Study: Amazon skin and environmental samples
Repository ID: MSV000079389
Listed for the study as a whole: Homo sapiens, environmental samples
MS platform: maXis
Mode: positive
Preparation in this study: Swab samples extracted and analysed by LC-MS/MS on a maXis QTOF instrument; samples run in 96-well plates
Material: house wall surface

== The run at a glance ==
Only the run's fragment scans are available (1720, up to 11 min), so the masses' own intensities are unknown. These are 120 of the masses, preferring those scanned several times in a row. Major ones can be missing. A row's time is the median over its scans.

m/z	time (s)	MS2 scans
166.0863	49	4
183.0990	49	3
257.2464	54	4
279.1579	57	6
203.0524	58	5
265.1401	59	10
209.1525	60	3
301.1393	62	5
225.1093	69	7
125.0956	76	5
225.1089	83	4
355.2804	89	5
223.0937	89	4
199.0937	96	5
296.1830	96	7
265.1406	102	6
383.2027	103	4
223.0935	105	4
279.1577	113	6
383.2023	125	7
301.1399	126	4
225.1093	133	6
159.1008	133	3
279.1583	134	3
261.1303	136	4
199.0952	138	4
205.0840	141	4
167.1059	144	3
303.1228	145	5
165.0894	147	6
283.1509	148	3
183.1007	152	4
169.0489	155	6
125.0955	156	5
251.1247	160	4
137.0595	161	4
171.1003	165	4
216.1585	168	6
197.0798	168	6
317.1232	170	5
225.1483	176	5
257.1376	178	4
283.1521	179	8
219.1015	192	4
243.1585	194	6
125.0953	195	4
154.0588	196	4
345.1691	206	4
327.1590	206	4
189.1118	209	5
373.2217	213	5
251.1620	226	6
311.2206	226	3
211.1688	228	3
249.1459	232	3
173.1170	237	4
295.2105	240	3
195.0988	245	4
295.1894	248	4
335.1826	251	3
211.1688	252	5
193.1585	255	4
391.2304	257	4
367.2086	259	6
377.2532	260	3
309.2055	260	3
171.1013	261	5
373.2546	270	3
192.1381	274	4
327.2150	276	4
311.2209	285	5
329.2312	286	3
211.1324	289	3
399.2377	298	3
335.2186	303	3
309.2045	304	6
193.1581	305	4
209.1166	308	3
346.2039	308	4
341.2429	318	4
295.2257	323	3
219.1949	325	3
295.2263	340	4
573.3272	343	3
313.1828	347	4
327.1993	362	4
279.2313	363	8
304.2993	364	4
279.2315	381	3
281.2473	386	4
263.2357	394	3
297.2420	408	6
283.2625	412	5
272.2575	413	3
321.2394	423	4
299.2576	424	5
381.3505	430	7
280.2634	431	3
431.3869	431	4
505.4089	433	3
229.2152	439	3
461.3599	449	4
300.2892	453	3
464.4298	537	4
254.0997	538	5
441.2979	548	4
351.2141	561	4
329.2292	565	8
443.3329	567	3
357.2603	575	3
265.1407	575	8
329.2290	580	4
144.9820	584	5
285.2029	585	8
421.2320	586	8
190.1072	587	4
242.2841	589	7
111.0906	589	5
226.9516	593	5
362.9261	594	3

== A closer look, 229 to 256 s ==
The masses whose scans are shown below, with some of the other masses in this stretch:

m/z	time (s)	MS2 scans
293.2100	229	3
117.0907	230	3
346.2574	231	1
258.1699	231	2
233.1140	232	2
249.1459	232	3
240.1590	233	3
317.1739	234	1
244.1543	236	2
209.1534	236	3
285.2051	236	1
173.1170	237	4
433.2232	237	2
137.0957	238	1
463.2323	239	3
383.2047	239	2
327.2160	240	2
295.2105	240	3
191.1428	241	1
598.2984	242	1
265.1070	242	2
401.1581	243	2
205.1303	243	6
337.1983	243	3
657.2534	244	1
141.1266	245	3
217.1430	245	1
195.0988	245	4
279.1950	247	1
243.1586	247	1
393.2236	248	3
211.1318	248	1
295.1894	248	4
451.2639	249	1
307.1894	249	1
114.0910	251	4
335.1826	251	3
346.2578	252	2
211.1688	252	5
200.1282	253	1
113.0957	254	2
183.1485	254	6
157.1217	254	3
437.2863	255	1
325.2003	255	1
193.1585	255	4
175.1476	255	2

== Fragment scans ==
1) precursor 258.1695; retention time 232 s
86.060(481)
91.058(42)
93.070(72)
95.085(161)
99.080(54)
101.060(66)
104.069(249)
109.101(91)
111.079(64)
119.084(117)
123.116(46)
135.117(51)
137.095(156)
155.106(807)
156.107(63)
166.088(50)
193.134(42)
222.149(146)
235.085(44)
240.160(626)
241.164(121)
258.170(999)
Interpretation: Likely formula C13H23NO4 ([M+H]+, ion C13H24NO4+).
Peaks:
86.060 C4H8NO+
93.070 C7H9+
95.085 C7H11+
99.080 C6H11O+
101.060 C5H9O2+
109.101 C8H13+
135.117 C10H15+
137.095 C9H13O+
155.106 C9H15O2+
222.149 C13H20NO2+ loss of 2 H2O
240.160 C13H22NO3+ loss of H2O
258.170 C13H24NO4+ precursor

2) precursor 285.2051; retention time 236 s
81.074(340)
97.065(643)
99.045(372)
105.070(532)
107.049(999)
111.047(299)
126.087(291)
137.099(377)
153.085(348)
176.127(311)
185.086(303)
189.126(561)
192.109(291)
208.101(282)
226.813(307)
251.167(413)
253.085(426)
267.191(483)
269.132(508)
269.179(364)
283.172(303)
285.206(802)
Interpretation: Tentative composition C16H29O4+. A better scan would help confirm this. Some main peaks are unassigned, so the spectrum may be mixed.

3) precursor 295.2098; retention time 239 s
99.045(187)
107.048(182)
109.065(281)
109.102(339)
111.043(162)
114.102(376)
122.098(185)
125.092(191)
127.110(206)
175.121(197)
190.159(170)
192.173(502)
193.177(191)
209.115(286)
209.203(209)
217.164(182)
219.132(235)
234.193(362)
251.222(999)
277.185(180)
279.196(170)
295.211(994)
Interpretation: Small ions: 114.102 C5H12N3+.

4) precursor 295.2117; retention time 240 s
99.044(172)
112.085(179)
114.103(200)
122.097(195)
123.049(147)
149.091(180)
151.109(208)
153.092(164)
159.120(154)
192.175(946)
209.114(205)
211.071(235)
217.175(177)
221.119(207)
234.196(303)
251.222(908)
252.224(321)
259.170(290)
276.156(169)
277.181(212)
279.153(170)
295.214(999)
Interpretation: Mass differences fit CO2 to 251.222. Small ions: 122.097 C8H12N+.

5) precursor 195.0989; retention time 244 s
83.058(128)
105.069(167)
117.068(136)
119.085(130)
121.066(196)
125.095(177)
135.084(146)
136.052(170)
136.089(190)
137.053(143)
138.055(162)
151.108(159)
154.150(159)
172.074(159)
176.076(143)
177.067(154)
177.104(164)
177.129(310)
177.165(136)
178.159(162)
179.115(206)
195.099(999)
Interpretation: Tentative composition C9H16NaO3+. A better scan would help confirm this.

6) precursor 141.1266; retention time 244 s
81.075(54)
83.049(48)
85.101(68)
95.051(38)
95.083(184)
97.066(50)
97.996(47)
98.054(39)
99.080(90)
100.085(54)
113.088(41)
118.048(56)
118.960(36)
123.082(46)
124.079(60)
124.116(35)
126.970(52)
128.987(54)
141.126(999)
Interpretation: Mass differences fit C3H6 to 99.080. Small ions: 97.066 C6H9O+, 85.101 C6H13+.

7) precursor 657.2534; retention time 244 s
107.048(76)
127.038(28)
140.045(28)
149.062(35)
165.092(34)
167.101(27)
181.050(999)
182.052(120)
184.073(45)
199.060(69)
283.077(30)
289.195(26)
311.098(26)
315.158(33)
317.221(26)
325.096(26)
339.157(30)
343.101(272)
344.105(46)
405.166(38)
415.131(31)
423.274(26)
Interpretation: Likely formula C34H40O13 ([M+H]+, ion C34H41O13+).
Structure candidates for C34H40O13 [M+H]+, most likely first:
COc1cc(C(=O)OCC2OC(OC(CCc3ccc(O)cc3)CC(=O)CCc3ccc(O)cc3)C(O)C(O)C2O)cc(OC)c1O (in silico), p=0.12
something else, p=0.88
Peaks:
107.048 C7H7O+
181.050 C9H9O4+
199.060 C9H11O5+
343.101 C15H19O9+

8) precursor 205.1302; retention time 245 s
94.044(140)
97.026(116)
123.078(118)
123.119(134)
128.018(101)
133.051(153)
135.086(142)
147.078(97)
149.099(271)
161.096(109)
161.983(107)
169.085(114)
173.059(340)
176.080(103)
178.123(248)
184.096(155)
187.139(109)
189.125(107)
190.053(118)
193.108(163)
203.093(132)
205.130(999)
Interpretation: Tentative composition C10H18N2NaO+. Another ion of the same compound would help confirm this. Some main peaks are unassigned, so the spectrum may be mixed.

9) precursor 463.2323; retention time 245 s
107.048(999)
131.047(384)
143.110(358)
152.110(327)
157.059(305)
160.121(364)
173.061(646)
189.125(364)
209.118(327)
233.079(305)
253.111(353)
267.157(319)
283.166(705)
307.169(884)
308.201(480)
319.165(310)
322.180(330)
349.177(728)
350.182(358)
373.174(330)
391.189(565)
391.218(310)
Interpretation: Tentative composition C25H35O8+. A better scan would help confirm this. Some main peaks are unassigned, so the spectrum may be mixed.

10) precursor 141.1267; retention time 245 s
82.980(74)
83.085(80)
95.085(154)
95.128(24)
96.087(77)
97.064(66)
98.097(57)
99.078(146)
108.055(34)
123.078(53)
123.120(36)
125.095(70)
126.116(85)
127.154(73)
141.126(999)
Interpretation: Tentative composition C9H17O+. Possibly formed in the source.

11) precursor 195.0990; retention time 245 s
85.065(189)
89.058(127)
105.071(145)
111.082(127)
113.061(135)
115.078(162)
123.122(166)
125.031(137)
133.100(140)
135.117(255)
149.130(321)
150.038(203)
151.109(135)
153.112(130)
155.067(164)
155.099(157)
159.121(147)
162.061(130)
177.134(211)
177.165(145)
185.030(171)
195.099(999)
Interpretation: Tentative composition C9H16NaO3+. A better scan would help confirm this. Some main peaks are unassigned, so the spectrum may be mixed.

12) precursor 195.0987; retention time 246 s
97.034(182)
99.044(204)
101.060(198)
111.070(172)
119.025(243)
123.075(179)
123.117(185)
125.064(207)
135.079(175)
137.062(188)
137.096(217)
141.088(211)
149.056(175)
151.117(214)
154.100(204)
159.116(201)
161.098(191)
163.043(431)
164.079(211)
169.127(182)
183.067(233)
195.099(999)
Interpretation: Tentative composition C9H16NaO3+. A better scan would help confirm this. Some main peaks are unassigned, so the spectrum may be mixed.

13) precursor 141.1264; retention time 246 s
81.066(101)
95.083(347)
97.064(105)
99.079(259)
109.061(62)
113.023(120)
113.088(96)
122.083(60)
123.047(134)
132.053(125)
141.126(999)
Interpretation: Mass differences fit C3H6 to 99.079.

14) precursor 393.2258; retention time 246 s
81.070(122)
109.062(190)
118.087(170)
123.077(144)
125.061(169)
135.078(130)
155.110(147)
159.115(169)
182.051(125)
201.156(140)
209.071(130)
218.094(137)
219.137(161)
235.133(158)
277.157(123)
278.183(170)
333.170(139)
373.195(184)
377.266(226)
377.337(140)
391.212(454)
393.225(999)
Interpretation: Tentative composition C20H34NaO6+. A better scan would help confirm this.

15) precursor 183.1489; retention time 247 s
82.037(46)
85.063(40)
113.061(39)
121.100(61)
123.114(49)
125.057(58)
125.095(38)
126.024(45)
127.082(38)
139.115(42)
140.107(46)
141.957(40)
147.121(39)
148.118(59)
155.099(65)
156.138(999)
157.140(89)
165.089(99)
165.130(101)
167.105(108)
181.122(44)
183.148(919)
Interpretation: Likely formula C10H18N2O ([M+H]+, ion C10H19N2O+). A better scan would help confirm this.
Peaks:
140.107 C8H14NO+ loss of C2H5N
156.138 C9H18NO+ loss of HCN
183.148 C10H19N2O+ precursor

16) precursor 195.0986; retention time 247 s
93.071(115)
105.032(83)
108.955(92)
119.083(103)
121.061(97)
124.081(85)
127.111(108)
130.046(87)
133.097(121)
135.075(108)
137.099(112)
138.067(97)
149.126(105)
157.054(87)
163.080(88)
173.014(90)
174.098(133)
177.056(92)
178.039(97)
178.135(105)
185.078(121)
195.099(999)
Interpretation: Tentative composition C9H16NaO3+. A better scan would help confirm this.

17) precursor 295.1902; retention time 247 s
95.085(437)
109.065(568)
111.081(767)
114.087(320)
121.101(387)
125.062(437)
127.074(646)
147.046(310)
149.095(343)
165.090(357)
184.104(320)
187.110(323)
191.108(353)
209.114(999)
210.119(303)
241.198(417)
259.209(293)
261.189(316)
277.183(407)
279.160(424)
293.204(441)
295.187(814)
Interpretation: Small ions: 121.101 C9H13+, 95.085 C7H11+.

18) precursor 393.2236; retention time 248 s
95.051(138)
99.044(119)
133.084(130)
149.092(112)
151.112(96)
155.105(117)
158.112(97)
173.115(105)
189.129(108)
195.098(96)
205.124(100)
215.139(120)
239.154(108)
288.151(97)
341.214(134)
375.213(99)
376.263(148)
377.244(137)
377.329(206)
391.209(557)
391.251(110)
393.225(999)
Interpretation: Tentative composition C20H34NaO6+. A better scan would help confirm this.

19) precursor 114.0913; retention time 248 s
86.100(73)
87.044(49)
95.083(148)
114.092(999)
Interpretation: Composition C6H12NO+; not identified further.

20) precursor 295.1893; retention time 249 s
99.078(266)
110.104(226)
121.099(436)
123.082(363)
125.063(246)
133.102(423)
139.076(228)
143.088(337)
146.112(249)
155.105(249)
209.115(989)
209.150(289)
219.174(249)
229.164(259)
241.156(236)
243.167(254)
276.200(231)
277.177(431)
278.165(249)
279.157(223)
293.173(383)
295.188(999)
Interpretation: Mass differences fit H2O to 277.177, 3 H2O to 241.156. Small ions: 133.102 C10H13+.

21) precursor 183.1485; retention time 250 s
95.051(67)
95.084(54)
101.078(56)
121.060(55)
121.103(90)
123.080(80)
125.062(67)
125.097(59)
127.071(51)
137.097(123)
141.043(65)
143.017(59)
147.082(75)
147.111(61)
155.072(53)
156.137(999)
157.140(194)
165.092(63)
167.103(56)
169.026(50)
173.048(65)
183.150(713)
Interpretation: Likely formula C10H18N2O ([M+H]+, ion C10H19N2O+). A better scan would help confirm this.
Peaks:
123.080 C8H11O+ loss of C2H8N2
137.097 C9H13O+ loss of CH6N2
156.137 C9H18NO+ loss of HCN
183.150 C10H19N2O+ precursor

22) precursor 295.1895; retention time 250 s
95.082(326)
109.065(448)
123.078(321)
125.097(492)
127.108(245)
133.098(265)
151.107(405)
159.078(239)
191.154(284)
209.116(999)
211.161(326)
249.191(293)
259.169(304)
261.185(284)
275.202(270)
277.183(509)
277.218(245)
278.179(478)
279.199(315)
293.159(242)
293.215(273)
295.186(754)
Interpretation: Small ions: 125.097 C8H13O+.

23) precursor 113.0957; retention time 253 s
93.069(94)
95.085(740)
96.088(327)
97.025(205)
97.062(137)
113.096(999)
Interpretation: Tentative composition C7H13O+.

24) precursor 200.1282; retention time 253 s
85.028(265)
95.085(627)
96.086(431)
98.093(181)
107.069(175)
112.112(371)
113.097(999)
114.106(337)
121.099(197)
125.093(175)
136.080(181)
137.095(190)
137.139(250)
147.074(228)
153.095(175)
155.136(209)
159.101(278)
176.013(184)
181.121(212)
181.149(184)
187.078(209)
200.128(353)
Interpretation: Composition C10H18NO3+; not identified further.

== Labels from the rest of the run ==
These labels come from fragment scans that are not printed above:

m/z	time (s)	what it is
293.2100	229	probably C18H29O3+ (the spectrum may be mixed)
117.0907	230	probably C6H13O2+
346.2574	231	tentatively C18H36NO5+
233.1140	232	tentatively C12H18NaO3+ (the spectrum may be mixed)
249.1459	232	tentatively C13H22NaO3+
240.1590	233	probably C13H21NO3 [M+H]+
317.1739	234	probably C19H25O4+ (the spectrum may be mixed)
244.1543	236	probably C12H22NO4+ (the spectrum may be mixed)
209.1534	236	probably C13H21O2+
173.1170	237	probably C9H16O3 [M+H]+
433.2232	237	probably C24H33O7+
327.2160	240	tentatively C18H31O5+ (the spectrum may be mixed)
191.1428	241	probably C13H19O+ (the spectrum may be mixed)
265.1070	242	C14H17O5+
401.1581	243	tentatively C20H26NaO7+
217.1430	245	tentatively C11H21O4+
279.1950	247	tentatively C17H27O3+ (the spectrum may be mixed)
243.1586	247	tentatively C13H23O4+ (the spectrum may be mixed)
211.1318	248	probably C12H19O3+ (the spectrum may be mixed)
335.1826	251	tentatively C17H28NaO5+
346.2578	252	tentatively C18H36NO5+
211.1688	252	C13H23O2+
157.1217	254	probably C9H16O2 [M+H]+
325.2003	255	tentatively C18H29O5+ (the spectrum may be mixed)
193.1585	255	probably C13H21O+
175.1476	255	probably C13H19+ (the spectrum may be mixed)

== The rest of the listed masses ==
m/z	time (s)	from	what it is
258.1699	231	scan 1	probably C13H23NO4 [M+H]+
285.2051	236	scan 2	tentatively C16H29O4+ (the spectrum may be mixed)
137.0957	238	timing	probably [M+H-2H2O]+ of the molecule that gives 173.1170 (C9H16O3)
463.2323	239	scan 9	tentatively C25H35O8+ (the spectrum may be mixed)
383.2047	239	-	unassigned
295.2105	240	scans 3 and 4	unassigned
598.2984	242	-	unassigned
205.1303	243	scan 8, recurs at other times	tentatively C10H18N2NaO+ (the spectrum may be mixed) (perhaps background, or a peak's tail)
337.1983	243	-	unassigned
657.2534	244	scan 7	probably C34H40O13 [M+H]+
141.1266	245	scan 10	tentatively C9H17O+
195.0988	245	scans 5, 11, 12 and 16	tentatively C9H16NaO3+
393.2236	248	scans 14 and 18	tentatively C20H34NaO6+
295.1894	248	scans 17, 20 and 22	unassigned
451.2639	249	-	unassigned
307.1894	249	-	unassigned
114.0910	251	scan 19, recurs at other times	probably C6H12NO+ (perhaps background, or a peak's tail)
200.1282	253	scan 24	probably C10H18NO3+
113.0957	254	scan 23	tentatively C7H13O+
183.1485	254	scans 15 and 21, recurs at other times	probably C10H18N2O [M+H]+ (perhaps background, or a peak's tail)
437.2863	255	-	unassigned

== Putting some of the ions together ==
- At 237 s, 2 masses probably come from one molecule, C9H16O3: 173.1170 [M+H]+ and 137.0957 [M+H-2H2O]+.